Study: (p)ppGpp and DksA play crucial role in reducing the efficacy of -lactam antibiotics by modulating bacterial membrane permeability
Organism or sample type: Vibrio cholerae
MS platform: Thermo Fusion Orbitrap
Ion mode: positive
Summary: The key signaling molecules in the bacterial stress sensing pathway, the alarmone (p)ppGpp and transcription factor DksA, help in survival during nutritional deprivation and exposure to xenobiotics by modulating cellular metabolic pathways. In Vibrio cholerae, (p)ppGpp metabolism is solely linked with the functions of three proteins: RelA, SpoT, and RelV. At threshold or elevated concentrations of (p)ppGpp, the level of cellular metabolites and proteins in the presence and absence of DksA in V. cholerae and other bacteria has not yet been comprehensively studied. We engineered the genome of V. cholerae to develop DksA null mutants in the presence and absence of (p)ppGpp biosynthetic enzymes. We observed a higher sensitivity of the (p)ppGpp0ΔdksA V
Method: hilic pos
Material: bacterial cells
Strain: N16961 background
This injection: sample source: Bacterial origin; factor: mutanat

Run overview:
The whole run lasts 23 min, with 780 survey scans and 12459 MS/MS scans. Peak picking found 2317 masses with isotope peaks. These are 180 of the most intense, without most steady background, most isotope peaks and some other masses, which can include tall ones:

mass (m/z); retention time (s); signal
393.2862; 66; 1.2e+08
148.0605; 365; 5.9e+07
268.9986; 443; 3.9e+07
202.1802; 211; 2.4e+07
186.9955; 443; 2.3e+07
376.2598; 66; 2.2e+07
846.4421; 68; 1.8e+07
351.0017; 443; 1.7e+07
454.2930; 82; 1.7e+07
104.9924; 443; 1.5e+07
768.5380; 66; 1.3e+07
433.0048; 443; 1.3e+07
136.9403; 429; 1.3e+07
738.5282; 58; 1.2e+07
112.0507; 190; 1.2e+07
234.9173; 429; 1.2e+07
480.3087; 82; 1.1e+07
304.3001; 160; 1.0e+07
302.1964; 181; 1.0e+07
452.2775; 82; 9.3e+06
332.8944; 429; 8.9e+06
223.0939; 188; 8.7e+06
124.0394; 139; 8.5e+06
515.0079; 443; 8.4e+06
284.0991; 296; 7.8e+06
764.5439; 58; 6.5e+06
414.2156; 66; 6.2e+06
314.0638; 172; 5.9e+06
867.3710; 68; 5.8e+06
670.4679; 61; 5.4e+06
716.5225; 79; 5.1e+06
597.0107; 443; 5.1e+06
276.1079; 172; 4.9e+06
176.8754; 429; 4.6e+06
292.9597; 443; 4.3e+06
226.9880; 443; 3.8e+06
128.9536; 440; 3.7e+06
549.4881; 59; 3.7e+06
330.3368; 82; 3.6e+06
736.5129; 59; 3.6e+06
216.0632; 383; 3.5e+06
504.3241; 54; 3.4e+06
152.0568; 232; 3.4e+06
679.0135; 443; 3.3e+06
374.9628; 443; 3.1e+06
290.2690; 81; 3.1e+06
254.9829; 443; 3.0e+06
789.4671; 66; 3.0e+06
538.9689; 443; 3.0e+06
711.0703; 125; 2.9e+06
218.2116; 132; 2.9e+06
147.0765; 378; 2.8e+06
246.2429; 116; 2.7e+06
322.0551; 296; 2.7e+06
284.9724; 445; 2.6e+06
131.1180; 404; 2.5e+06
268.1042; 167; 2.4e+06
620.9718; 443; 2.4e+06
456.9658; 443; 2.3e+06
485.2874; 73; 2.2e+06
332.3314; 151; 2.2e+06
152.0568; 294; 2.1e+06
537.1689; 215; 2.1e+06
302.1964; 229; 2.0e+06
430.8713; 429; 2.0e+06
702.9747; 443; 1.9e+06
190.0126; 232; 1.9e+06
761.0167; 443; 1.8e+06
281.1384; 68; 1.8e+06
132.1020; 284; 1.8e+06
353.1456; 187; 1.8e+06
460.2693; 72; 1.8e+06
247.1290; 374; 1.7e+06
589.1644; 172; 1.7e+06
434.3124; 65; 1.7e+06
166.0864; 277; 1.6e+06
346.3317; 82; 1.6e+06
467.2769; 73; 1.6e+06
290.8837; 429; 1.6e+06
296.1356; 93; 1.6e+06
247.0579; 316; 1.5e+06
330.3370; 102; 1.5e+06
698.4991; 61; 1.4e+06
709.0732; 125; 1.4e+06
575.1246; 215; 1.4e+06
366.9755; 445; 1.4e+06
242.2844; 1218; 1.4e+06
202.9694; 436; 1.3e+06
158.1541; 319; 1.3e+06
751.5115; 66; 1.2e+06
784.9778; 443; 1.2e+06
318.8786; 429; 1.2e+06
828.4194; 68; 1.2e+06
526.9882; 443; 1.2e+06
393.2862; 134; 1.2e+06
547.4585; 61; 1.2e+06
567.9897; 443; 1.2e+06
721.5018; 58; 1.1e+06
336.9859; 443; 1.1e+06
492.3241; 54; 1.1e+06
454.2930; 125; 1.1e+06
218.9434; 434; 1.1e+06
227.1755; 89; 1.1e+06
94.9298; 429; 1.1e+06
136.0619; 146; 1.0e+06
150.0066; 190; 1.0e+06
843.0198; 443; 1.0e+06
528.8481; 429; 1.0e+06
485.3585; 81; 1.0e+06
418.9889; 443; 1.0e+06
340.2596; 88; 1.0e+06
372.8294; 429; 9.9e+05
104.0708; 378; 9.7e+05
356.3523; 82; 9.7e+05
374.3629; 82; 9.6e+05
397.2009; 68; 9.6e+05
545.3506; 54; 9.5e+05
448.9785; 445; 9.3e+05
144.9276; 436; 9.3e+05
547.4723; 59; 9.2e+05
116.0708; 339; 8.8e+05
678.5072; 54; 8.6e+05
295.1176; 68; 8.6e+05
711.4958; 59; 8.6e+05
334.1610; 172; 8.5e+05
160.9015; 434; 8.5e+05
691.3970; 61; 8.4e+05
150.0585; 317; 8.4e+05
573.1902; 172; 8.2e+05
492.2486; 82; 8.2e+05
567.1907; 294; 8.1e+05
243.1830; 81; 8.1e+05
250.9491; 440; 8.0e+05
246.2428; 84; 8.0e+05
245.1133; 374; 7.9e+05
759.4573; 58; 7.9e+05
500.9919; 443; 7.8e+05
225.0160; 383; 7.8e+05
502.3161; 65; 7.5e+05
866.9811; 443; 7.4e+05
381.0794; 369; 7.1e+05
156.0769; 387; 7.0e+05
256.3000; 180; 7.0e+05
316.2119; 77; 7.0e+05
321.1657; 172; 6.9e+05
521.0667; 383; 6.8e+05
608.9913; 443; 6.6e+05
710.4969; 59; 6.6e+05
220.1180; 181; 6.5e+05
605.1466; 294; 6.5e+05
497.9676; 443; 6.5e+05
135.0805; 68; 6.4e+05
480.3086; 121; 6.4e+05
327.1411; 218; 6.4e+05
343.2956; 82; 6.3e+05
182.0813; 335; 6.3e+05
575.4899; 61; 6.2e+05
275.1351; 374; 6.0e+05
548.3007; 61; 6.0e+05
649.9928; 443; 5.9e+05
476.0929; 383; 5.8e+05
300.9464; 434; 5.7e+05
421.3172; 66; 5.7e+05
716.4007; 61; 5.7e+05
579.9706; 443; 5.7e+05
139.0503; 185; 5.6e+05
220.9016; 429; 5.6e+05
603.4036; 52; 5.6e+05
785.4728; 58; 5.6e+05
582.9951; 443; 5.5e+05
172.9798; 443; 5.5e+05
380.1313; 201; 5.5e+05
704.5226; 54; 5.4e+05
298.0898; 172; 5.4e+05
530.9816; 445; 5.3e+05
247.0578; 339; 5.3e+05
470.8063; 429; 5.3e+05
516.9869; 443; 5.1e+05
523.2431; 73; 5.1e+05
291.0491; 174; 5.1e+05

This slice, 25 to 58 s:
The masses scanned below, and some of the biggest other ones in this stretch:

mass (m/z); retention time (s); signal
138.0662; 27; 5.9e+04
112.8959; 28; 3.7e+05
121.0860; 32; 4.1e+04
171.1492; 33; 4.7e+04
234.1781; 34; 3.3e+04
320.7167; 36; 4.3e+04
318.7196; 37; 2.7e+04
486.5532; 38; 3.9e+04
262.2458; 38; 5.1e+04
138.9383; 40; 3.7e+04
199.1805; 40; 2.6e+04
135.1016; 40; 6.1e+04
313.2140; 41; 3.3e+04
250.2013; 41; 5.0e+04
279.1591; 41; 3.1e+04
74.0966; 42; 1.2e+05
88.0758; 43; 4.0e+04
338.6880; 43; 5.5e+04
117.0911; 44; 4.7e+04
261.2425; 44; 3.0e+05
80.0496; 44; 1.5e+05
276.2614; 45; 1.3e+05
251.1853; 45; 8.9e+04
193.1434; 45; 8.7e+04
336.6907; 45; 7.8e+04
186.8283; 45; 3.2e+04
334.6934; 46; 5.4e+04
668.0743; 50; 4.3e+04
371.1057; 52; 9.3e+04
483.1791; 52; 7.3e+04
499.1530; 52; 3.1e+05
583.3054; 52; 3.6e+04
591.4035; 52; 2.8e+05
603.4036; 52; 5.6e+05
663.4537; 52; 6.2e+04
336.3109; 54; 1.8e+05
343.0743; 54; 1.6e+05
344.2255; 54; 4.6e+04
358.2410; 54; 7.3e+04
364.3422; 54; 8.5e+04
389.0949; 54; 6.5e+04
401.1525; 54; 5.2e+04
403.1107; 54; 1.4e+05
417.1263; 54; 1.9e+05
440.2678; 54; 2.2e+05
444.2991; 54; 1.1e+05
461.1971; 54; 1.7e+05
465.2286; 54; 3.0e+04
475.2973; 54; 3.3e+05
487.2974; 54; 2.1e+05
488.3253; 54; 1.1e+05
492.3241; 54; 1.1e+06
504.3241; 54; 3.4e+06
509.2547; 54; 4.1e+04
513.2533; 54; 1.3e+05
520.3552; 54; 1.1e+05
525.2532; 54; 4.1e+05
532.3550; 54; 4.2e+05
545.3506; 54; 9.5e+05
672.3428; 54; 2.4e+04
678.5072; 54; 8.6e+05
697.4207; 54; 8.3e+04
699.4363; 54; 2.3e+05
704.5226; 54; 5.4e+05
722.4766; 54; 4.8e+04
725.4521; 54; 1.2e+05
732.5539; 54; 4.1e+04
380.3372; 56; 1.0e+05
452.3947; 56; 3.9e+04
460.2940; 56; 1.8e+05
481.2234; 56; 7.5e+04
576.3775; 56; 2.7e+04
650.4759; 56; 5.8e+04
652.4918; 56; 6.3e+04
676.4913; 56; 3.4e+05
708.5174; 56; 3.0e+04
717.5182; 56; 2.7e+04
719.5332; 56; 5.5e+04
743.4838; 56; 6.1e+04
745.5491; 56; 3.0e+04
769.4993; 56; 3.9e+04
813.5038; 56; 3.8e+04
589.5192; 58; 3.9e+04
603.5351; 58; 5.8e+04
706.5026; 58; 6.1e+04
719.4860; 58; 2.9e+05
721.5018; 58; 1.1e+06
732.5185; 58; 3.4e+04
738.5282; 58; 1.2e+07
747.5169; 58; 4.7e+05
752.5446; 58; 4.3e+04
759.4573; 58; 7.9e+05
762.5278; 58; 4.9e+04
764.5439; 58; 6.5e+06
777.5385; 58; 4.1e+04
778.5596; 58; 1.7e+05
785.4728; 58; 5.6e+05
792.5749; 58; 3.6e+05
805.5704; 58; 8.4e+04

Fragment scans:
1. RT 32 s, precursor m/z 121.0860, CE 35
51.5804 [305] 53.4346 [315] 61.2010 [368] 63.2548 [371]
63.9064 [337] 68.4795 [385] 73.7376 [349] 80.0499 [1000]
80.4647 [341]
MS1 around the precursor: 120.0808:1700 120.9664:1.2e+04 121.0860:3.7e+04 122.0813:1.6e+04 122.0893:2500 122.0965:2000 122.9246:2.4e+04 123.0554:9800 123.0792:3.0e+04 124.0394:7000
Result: Ion formula probably C5H13O3+. This scan alone may not settle the call. Some main peaks are unassigned, so the spectrum may be mixed.

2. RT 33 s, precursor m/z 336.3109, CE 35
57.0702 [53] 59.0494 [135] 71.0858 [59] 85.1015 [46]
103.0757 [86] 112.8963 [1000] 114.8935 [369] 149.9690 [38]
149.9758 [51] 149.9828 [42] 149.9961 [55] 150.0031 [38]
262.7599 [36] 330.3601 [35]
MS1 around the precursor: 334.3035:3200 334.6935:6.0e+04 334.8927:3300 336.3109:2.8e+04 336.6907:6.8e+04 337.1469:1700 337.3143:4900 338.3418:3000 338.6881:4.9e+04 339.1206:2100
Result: Ion formula probably C18H42NO4+. Some main peaks are unassigned, so the spectrum may be mixed. The spectrum may be mixed.

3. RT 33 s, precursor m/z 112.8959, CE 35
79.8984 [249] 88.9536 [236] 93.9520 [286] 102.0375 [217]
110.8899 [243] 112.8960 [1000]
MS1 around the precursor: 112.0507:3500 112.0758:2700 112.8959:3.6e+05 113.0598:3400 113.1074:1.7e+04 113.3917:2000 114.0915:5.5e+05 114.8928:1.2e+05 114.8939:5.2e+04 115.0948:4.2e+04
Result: Reads as inorganic or metal-containing ion.

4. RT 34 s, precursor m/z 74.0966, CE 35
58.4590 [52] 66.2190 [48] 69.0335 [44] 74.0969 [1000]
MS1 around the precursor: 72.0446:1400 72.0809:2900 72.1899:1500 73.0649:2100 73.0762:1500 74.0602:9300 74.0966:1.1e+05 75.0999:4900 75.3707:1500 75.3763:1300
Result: Ion formula probably C4H12N+. May be an in-source fragment.

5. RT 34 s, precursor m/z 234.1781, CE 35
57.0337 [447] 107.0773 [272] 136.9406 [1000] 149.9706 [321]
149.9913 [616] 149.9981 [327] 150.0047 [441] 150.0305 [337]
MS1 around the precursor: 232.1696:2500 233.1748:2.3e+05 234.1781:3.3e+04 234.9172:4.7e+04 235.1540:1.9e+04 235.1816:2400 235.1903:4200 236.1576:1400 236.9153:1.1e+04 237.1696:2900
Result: Composition C12H25O4+; not identified further. The selected precursor is its M+1 isotope peak. The spectrum may be mixed.

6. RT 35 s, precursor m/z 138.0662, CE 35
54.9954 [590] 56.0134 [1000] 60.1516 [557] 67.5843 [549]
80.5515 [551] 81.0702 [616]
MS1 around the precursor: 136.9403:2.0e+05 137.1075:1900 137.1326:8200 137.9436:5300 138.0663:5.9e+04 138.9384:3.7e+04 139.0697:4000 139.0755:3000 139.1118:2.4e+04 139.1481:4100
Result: Ion formula probably C6H8N3O+. Some main peaks are unassigned, so the spectrum may be mixed.

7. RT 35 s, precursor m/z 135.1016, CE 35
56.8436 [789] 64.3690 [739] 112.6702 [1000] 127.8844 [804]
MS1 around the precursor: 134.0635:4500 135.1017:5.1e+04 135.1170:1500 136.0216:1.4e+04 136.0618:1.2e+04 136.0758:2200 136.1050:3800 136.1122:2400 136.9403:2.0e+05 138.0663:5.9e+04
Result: Composition C6H15O3+; not identified further. This scan alone may not settle the call. Some main peaks are unassigned, so the spectrum may be mixed.

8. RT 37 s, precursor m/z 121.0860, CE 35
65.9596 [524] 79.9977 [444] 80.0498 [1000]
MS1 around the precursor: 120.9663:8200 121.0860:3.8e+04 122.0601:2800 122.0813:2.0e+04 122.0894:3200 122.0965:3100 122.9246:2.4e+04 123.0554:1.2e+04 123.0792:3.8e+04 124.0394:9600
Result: Ion formula probably C5H13O3+. Some main peaks are unassigned, so the spectrum may be mixed.

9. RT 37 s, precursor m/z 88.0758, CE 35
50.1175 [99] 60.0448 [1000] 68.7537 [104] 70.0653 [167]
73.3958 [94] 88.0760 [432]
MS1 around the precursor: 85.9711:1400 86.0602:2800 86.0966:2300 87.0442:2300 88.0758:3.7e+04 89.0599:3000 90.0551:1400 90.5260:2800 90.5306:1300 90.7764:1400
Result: C4H10NO+; most likely C4H9NO as [M+H]+. No structure assigned.
Fragment ions: m/z 88.0760 C4H10NO+ precursor; m/z 70.0653 C4H8N+; m/z 60.0448 C2H6NO+
Possible structures for C4H9NO [M+H]+ (probability): N-ethylacetamide, CCNC(C)=O: 0.27; Butyramide, CCCC(N)=O: 0.08; something else: 0.65

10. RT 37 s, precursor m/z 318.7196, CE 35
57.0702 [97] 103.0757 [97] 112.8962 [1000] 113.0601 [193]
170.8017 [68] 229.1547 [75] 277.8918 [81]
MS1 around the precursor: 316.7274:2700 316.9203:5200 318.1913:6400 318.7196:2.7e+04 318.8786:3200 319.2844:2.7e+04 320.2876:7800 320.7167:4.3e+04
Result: Reads as inorganic or metal-containing ion. The spectrum may be mixed.

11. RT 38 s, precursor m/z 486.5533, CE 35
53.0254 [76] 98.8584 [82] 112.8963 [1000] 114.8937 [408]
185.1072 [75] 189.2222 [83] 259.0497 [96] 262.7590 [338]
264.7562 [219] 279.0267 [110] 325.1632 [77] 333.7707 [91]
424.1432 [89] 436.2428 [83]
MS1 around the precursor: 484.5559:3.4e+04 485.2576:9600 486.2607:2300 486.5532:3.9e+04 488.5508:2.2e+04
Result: Reads as inorganic or metal-containing ion.

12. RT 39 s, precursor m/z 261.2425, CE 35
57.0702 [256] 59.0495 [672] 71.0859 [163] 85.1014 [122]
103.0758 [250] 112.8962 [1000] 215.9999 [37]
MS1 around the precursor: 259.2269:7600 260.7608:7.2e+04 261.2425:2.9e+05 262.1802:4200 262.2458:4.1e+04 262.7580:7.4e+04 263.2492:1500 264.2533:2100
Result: C15H33O3+; most likely C15H32O3 as [M+H]+. No structure assigned. Likely class: Organooxygen compounds.
Fragment ions: m/z 103.0758 C5H11O2+; m/z 85.1014 C6H13+; m/z 71.0859 C5H11+; m/z 59.0495 C3H7O+; m/z 57.0702 C4H9+
Possible structures for C15H32O3 [M+H]+ (probability): 1-[2-(2-methoxyethoxy)ethoxy]decane, CCCCCCCCCCOCCOCCOC: 0.45; something else: 0.55

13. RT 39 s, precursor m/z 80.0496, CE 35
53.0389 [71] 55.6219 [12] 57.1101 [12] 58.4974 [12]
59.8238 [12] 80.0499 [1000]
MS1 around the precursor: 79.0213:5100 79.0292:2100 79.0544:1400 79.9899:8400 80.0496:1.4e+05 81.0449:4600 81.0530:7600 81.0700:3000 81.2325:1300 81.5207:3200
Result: Composition C5H6N+; not identified further. This scan alone may not settle the call.
Fragment ions: m/z 80.0499 C5H6N+ precursor; m/z 53.0389 C4H5+

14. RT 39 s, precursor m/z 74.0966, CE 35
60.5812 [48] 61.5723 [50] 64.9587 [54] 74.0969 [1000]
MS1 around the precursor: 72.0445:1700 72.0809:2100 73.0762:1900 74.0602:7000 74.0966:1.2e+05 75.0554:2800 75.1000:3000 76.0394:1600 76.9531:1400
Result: Ion formula probably C4H12N+. May be an in-source fragment.

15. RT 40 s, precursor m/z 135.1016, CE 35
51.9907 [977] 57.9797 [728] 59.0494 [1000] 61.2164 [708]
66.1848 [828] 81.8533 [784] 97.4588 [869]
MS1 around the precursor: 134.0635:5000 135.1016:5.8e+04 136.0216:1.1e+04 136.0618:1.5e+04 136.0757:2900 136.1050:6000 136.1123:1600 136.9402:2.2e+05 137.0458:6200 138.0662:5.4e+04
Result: C6H15O3+; most likely C6H14O3 as [M+H]+. No structure assigned. Some main peaks are unassigned, so the spectrum may be mixed.

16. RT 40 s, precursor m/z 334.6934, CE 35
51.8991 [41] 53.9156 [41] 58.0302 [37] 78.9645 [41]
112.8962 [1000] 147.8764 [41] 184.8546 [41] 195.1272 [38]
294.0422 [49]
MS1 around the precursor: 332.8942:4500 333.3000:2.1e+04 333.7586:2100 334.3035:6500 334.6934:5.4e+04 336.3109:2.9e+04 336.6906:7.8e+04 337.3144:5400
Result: Reads as inorganic or metal-containing ion.

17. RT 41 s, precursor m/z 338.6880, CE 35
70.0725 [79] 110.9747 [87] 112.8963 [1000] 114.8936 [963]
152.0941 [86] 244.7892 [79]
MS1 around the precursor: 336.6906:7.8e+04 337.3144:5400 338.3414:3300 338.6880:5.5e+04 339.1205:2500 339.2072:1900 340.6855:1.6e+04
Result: Reads as inorganic or metal-containing ion.

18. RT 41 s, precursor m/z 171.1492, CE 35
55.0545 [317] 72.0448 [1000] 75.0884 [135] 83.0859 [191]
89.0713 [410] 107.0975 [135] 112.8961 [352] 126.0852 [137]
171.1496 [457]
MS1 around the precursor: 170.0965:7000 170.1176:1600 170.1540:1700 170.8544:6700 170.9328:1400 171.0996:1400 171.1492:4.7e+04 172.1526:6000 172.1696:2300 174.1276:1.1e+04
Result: Tentatively 3-Cyclohexyl-1,1-dimethylurea, CN(C)C(=O)NC1CCCCC1 (C9H18N2O, [M+H]+).
Fragment ions: m/z 171.1496 C9H19N2O+ precursor; m/z 89.0713 C3H9N2O+; m/z 83.0859 C6H11+; m/z 72.0448 C3H6NO+; m/z 55.0545 C4H7+
Possible structures for C9H18N2O [M+H]+ (probability): 3-Cyclohexyl-1,1-dimethylurea, CN(C)C(=O)NC1CCCCC1: 0.59; N,N,4,4,6-pentamethyl-5,6-dihydro-1,3-oxazin-2-amine, CC1CC(C)(C)N=C(N(C)C)O1: 0.05; something else: 0.36

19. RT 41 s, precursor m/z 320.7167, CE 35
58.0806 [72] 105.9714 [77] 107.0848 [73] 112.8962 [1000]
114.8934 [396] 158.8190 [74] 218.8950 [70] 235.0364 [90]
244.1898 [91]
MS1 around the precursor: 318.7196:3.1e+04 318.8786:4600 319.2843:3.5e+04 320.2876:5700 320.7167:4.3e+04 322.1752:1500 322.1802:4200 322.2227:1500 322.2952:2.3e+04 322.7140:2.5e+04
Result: Reads as inorganic or metal-containing ion.

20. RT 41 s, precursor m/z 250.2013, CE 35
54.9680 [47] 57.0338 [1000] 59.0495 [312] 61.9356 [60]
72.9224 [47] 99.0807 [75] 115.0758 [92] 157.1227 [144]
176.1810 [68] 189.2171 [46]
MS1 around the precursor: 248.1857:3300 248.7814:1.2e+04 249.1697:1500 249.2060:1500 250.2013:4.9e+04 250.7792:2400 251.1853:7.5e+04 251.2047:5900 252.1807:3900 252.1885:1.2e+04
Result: Ion formula probably C12H28NO4+.
Fragment ions: m/z 157.1227 C9H17O2+; m/z 115.0758 C6H11O2+; m/z 99.0807 C6H11O+; m/z 59.0495 C3H7O+; m/z 57.0338 C3H5O+
Possible structures for C12H24O4 [M+NH4]+ (probability): C=CCOCC(C)OCC(C)OCC(C)O: 0.31; 2-[2-(2-prop-2-enoxypropoxy)propoxy]propan-1-ol, C=CCOC(C)COC(C)COC(C)CO: 0.05; something else: 0.64

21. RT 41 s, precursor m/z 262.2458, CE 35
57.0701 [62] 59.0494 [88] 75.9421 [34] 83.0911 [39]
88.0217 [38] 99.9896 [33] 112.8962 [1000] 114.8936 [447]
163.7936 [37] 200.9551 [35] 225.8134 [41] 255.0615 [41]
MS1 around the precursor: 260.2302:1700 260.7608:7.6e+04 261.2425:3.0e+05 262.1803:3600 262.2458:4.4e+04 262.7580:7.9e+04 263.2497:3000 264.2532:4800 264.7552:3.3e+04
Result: Composition C15H33O3+; not identified further. The selected precursor is its M+1 isotope peak. The spectrum may be mixed.

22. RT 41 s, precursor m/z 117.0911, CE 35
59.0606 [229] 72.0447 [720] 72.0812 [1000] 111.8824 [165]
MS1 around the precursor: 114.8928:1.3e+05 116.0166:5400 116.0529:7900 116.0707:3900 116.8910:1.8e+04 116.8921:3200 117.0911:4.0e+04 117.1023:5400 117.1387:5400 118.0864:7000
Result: Ion formula probably C6H13O2+. May be an in-source fragment. Some main peaks are unassigned, so the spectrum may be mixed.

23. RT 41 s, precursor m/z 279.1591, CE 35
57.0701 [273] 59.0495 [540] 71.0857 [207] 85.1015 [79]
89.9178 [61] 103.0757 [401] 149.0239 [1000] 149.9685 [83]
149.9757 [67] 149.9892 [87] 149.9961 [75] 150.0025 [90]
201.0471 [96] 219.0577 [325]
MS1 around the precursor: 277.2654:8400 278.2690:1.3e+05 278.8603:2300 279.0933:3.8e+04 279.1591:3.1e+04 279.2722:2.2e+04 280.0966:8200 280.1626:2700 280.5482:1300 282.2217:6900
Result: C16H23O4+; most likely C16H22O4 as [M+H]+. No structure assigned. Likely class: Benzene and substituted derivatives. The spectrum may be mixed.
Fragment ions: m/z 149.0239 C8H5O3+; m/z 103.0757 C5H11O2+; m/z 85.1015 C6H13+; m/z 71.0857 C5H11+; m/z 59.0495 C3H7O+; m/z 57.0701 C4H9+
Possible structures for C16H22O4 [M+H]+ (probability): Octyl hydrogen phthalate, CCCCCCCCOC(=O)c1ccccc1C(=O)O: 0.13; Dibutyl phthalate, CCCCOC(=O)c1ccccc1C(=O)OCCCC: 0.07; Diisobutyl phthalate, CC(C)COC(=O)c1ccccc1C(=O)OCC(C)C: 0.05; something else: 0.75

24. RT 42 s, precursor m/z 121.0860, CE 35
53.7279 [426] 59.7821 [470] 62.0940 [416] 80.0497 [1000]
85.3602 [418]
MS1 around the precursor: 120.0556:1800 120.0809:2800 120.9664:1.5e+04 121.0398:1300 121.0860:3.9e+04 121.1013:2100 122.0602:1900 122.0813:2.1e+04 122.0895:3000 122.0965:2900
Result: Ion formula probably C5H13O3+. This scan alone may not settle the call. Some main peaks are unassigned, so the spectrum may be mixed.

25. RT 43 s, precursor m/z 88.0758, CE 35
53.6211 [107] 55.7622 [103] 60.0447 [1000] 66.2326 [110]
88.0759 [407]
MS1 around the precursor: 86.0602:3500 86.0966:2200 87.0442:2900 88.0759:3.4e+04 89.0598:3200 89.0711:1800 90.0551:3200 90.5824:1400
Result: C4H10NO+; most likely C4H9NO as [M+H]+. No structure assigned. This scan alone may not settle the call.
Fragment ions: m/z 88.0759 C4H10NO+ precursor; m/z 60.0447 C2H6NO+
Possible structures for C4H9NO [M+H]+ (probability): N-ethylacetamide, CCNC(C)=O: 0.14; Butyramide, CCCC(N)=O: 0.10; 1-ethoxyethenamine, C=C(N)OCC: 0.05; something else: 0.71

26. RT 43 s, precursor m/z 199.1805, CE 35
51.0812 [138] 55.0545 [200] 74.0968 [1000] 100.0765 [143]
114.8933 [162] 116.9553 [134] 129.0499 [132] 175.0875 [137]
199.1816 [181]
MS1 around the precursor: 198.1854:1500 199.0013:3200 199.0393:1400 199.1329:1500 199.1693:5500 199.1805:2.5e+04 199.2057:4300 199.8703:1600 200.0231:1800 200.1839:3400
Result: C11H23N2O+; most likely C11H22N2O as [M+H]+. No structure assigned. This scan alone may not settle the call.
Fragment ions: m/z 199.1816 C11H23N2O+ precursor; m/z 100.0765 C5H10NO+; m/z 74.0968 C4H12N+; m/z 55.0545 C4H7+
Possible structures for C11H22N2O [M+H]+ (probability): 3-cyclohexyl-1,1-diethylurea, CCN(CC)C(=O)NC1CCCCC1: 0.30; 1-butyl-3-cyclohexylurea, CCCCNC(=O)NC1CCCCC1: 0.05; something else: 0.65

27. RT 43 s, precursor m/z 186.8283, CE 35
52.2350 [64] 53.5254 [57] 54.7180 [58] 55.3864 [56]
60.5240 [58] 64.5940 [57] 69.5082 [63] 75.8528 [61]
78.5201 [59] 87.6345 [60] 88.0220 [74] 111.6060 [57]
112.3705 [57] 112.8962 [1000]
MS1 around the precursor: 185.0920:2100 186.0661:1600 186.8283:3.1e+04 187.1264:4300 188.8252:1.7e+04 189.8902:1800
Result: Reads as inorganic or metal-containing ion. This scan alone may not settle the call.

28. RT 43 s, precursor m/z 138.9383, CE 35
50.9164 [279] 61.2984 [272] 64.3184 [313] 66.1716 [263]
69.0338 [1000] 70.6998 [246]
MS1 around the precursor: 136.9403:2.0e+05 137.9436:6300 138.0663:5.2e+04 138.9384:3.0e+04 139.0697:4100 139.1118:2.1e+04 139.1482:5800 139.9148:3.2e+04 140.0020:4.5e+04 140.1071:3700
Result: Ion formula probably C4HClNaS+. This scan alone may not settle the call. Some main peaks are unassigned, so the spectrum may be mixed. The spectrum may be mixed.

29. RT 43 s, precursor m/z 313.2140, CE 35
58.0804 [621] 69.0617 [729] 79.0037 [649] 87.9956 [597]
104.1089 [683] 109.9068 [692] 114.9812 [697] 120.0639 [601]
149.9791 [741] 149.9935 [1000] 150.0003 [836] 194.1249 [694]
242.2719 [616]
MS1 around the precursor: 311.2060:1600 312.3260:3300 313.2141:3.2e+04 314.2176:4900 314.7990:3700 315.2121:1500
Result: Composition C16H34KO3+; not identified further. This ion alone may not settle the call. Some main peaks are unassigned, so the spectrum may be mixed.

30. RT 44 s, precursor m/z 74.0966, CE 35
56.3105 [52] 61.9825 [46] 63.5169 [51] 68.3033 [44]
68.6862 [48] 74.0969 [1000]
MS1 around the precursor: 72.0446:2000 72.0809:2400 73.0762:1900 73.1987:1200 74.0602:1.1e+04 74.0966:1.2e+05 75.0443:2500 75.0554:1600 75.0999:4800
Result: Ion formula probably C4H12N+. May be an in-source fragment.

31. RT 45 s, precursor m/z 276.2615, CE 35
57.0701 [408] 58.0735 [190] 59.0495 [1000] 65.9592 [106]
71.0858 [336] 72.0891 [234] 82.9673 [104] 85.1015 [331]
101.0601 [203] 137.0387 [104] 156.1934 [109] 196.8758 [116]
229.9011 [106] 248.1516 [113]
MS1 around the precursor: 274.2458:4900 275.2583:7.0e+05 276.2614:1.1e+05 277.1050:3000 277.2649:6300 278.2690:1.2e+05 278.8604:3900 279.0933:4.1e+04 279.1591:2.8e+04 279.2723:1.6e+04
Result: C16H35O3+; most likely C16H34O3 as [M+H]+. No structure assigned. The selected precursor is its M+1 isotope peak.

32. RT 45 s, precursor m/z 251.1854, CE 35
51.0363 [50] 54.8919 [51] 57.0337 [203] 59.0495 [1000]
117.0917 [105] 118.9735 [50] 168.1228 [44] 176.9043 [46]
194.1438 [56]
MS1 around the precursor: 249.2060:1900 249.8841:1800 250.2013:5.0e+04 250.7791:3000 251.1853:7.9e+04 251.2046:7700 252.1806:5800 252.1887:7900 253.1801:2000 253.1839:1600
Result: [M+H]+ of C12H26O5; a weak lead is Tetrapropylene glycol, CC(O)COC(C)COC(C)COC(C)CO or something close to it. Likely class: Organooxygen compounds.
Fragment ions: m/z 117.0917 C6H13O2+; m/z 59.0495 C3H7O+; m/z 57.0337 C3H5O+
Possible structures for C12H26O5 [M+H]+ (probability): Tetrapropylene glycol, CC(O)COC(C)COC(C)COC(C)CO: 0.32; CC(O)COCC(C)OC(C)COCC(C)O: 0.07; 1-[2-[2-(2-hydroxypropoxy)propoxy]propoxy]propan-2-ol, CC(O)COCC(C)OCC(C)OCC(C)O: 0.06; 3-[3-[3-(3-hydroxypropoxy)propoxy]propoxy]propan-1-ol, OCCCOCCCOCCCOCCCO: 0.04; something else: 0.51

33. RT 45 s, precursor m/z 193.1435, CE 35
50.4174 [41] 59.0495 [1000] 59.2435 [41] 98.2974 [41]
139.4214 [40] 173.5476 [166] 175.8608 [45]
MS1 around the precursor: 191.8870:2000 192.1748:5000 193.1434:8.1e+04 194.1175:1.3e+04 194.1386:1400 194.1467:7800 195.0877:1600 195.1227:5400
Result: C9H21O4+; most likely C9H20O4 as [M+H]+. No structure assigned. Likely class: Organooxygen compounds. This scan alone may not settle the call.
Fragment ions: m/z 59.0495 C3H7O+
Possible structures for C9H20O4 [M+H]+ (probability): 2-[2-(2-hydroxypropoxy)propoxy]propan-1-ol, CC(O)COC(C)COC(C)CO: 0.17; 1-[2-(2-hydroxypropoxy)propoxy]propan-2-ol, CC(O)COCC(C)OCC(C)O: 0.09; 3-[3-(3-hydroxypropoxy)propoxy]propan-1-ol, OCCCOCCCOCCCO: 0.06; something else: 0.68

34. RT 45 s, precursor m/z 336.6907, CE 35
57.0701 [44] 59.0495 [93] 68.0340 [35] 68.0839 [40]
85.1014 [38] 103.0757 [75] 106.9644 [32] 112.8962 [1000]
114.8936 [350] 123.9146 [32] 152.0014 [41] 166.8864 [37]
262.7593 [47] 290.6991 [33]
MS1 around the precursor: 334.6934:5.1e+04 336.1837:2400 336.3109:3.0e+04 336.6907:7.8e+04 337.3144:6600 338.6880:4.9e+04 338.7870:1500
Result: Reads as inorganic or metal-containing ion.

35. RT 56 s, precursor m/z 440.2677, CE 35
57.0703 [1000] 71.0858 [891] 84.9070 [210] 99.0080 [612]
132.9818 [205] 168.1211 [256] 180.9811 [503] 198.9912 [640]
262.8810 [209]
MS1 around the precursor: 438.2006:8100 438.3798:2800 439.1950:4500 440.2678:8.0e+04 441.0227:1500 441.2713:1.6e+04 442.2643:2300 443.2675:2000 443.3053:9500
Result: Level 2: Docusate | C20H38O7S | [M+NH4]+ | CCCCC(CC)COC(=O)CC(C(=O)OCC(CC)CCCC)S(=O)(=O)O.
Fragment ions: m/z 198.9912 C4H7O7S+; m/z 180.9811 C4H5O6S+; m/z 99.0080 C4H3O3+; m/z 71.0858 C5H11+; m/z 57.0703 C4H9+

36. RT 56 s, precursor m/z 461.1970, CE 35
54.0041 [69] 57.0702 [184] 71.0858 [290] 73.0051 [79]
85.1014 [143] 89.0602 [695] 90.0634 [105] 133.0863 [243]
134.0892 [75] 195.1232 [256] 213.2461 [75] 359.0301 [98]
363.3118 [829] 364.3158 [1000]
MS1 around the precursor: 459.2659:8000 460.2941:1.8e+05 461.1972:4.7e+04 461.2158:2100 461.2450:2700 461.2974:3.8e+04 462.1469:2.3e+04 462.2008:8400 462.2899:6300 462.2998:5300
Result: Appears at about the same time as scan 35, and the two masses fit one molecule, C20H38O7S, as [M+NH4]+ there and [M+K]+ here. So this ion is probably C20H38KO7S+.

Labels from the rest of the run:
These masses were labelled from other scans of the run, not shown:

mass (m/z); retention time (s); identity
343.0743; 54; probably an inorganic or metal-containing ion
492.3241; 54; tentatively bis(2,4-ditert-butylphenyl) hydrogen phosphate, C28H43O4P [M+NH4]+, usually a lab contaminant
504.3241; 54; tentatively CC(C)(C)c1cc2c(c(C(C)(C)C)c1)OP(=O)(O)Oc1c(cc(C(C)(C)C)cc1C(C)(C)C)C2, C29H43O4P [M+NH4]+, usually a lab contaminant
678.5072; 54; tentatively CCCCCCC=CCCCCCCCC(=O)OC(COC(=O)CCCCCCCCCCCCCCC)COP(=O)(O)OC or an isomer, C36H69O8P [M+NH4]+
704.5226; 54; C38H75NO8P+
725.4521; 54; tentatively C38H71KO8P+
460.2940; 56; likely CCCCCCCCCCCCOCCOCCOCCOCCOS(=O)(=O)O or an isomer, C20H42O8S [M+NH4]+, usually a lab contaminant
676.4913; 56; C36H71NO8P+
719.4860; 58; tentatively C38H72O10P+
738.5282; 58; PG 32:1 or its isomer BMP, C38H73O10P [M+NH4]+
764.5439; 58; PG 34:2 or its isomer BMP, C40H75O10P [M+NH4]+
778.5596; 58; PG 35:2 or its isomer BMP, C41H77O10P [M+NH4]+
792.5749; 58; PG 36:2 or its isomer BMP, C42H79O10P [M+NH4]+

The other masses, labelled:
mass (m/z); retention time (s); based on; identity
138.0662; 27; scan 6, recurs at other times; tentatively C6H8N3O+ (the spectrum may be mixed) (perhaps background, or a peak's tail)
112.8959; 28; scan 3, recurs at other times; probably an inorganic or metal-containing ion (perhaps background, or a peak's tail)
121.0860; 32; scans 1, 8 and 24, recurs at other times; tentatively C5H13O3+ (the spectrum may be mixed) (perhaps background, or a peak's tail)
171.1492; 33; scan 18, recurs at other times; tentatively 3-Cyclohexyl-1,1-dimethylurea, C9H18N2O [M+H]+ (perhaps background, or a peak's tail)
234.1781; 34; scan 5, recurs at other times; perhaps an isotope peak of C12H25O4+ (perhaps background, or a peak's tail)
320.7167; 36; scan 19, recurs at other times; probably an inorganic or metal-containing ion (perhaps background, or a peak's tail)
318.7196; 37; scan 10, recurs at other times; probably an inorganic or metal-containing ion (perhaps background, or a peak's tail)
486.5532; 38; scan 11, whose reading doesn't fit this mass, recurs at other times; unlabelled (perhaps background, or a peak's tail)
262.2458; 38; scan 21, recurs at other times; perhaps an isotope peak of C15H33O3+ (perhaps background, or a peak's tail)
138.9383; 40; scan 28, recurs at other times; tentatively C4HClNaS+ (the spectrum may be mixed) (perhaps background, or a peak's tail)
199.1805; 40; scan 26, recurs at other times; probably C11H22N2O [M+H]+ (perhaps background, or a peak's tail)
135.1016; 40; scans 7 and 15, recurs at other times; probably C6H14O3 [M+H]+ (the spectrum may be mixed) (perhaps background, or a peak's tail)
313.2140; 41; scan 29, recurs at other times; probably C16H34KO3+ (the spectrum may be mixed) (perhaps background, or a peak's tail)
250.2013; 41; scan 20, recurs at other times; tentatively C12H28NO4+ (perhaps background, or a peak's tail)
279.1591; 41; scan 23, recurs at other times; probably C16H22O4 [M+H]+ (the spectrum may be mixed) (perhaps background, or a peak's tail)
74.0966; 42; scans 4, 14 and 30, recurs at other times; tentatively C4H12N+ (perhaps background, or a peak's tail)
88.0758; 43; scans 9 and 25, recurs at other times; probably C4H9NO [M+H]+ (perhaps background, or a peak's tail)
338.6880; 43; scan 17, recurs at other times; probably an inorganic or metal-containing ion (perhaps background, or a peak's tail)
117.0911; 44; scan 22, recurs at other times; tentatively C6H13O2+ (the spectrum may be mixed) (perhaps background, or a peak's tail)
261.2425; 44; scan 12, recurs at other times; probably C15H32O3 [M+H]+ (perhaps background, or a peak's tail)
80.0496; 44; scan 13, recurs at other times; probably C5H6N+ (perhaps background, or a peak's tail)
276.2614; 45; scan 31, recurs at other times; perhaps an isotope peak of C16H35O3+ (perhaps background, or a peak's tail)
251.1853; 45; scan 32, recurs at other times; tentatively Tetrapropylene glycol or an isomer, C12H26O5 [M+H]+, usually a lab contaminant (perhaps background, or a peak's tail)
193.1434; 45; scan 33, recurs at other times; probably C9H20O4 [M+H]+ (perhaps background, or a peak's tail)
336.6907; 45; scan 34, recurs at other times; probably an inorganic or metal-containing ion (perhaps background, or a peak's tail)
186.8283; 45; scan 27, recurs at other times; probably an inorganic or metal-containing ion (perhaps background, or a peak's tail)
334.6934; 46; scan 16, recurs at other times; probably an inorganic or metal-containing ion (perhaps background, or a peak's tail)
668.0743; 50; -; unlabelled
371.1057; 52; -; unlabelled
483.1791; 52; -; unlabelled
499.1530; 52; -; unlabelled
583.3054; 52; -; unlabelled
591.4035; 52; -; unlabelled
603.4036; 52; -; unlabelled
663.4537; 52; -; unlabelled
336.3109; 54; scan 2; tentatively C18H42NO4+ (the spectrum may be mixed), in a PEG-type series, so probably a contaminant
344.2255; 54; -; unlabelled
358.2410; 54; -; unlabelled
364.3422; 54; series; likely a PEG-type polymer or detergent, one of a series with steps of C2H4O
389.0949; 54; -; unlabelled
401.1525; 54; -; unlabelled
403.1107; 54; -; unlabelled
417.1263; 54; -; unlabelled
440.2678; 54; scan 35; putatively Docusate, C20H38O7S [M+NH4]+, usually a lab contaminant
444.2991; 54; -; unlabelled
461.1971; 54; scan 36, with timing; probably [M+K]+ of the molecule that gives 440.2678 (putatively Docusate), usually a lab contaminant
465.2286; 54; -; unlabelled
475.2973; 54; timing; probably [M+H]+ of the molecule that gives 492.3241 (C28H43O4P), usually a lab contaminant
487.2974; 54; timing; probably [M+H]+ of the molecule that gives 504.3241 (C29H43O4P), usually a lab contaminant
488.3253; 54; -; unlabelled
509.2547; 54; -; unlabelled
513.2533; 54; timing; probably [M+K]+ of the molecule that gives 492.3241 (C28H43O4P), usually a lab contaminant
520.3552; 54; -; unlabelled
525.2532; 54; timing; probably [M+K]+ of the molecule that gives 504.3241 (C29H43O4P), usually a lab contaminant
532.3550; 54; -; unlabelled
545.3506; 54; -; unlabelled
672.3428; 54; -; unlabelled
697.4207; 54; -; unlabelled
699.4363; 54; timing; probably [M+K]+ of the molecule that gives 678.5072 (C36H69O8P)
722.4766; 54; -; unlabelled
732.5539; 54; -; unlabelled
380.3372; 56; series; likely a PEG-type polymer or detergent, one of a series with steps of C2H4O
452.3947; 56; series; likely a PEG-type polymer or detergent, one of a series with steps of C2H4O
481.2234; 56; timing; probably [M+K]+ of the molecule that gives 460.2940 (likely CCCCCCCCCCCCOCCOCCOCCOCCOS(=O)(=O)O or an isomer), usually a lab contaminant
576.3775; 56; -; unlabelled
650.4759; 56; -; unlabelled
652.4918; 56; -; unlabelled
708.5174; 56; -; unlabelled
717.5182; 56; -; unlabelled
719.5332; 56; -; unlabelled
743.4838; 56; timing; probably [M+Na]+ of the molecule that gives 738.5282 (PG 32:1 or its isomer BMP)
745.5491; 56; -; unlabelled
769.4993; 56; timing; probably [M+Na]+ of the molecule that gives 764.5439 (PG 34:2 or its isomer BMP)
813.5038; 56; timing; probably [M+K]+ of the molecule that gives 792.5749 (PG 36:2 or its isomer BMP)
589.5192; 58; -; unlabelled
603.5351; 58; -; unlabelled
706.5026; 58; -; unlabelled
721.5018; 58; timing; probably [M+H]+ of the molecule that gives 738.5282 (PG 32:1 or its isomer BMP)
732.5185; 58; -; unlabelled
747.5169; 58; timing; probably [M+H]+ of the molecule that gives 764.5439 (PG 34:2 or its isomer BMP)
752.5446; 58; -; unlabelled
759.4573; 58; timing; probably [M+K]+ of the molecule that gives 738.5282 (PG 32:1 or its isomer BMP)
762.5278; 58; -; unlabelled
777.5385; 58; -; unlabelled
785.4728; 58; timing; probably [M+K]+ of the molecule that gives 764.5439 (PG 34:2 or its isomer BMP)
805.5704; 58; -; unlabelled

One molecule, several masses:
- At 54 s, 2 masses probably come from one molecule, putatively Docusate (C20H38O7S), usually a lab contaminant: 440.2678 [M+NH4]+ and 461.1971 [M+K]+.
- At 54 s, 3 masses probably come from one molecule, tentatively CC(C)(C)c1cc2c(c(C(C)(C)C)c1)OP(=O)(O)Oc1c(cc(C(C)(C)C)cc1C(C)(C)C)C2 (C29H43O4P), usually a lab contaminant: 504.3241 [M+NH4]+, 487.2974 [M+H]+ and 525.2532 [M+K]+.
- At 54 s, 3 masses probably come from one molecule, tentatively bis(2,4-ditert-butylphenyl) hydrogen phosphate (C28H43O4P), usually a lab contaminant: 492.3241 [M+NH4]+, 475.2973 [M+H]+ and 513.2533 [M+K]+.
- At 54 s, 2 masses probably come from one molecule, tentatively CCCCCCC=CCCCCCCCC(=O)OC(COC(=O)CCCCCCCCCCCCCCC)COP(=O)(O)OC or an isomer (C36H69O8P): 678.5072 [M+NH4]+ and 699.4363 [M+K]+.
- At 56 s, 2 masses probably come from one molecule, likely CCCCCCCCCCCCOCCOCCOCCOCCOS(=O)(=O)O or an isomer (C20H42O8S), usually a lab contaminant: 460.2940 [M+NH4]+ and 481.2234 [M+K]+.
- At 58 s, 4 masses probably come from one molecule, PG 32:1 or its isomer BMP (C38H73O10P): 738.5282 [M+NH4]+, 721.5018 [M+H]+, 743.4838 [M+Na]+ and 759.4573 [M+K]+.
- At 58 s, 4 masses probably come from one molecule, PG 34:2 or its isomer BMP (C40H75O10P): 764.5439 [M+NH4]+, 747.5169 [M+H]+, 769.4993 [M+Na]+ and 785.4728 [M+K]+.
- At 58 s, 2 masses probably come from one molecule, PG 36:2 or its isomer BMP (C42H79O10P): 792.5749 [M+NH4]+ and 813.5038 [M+K]+.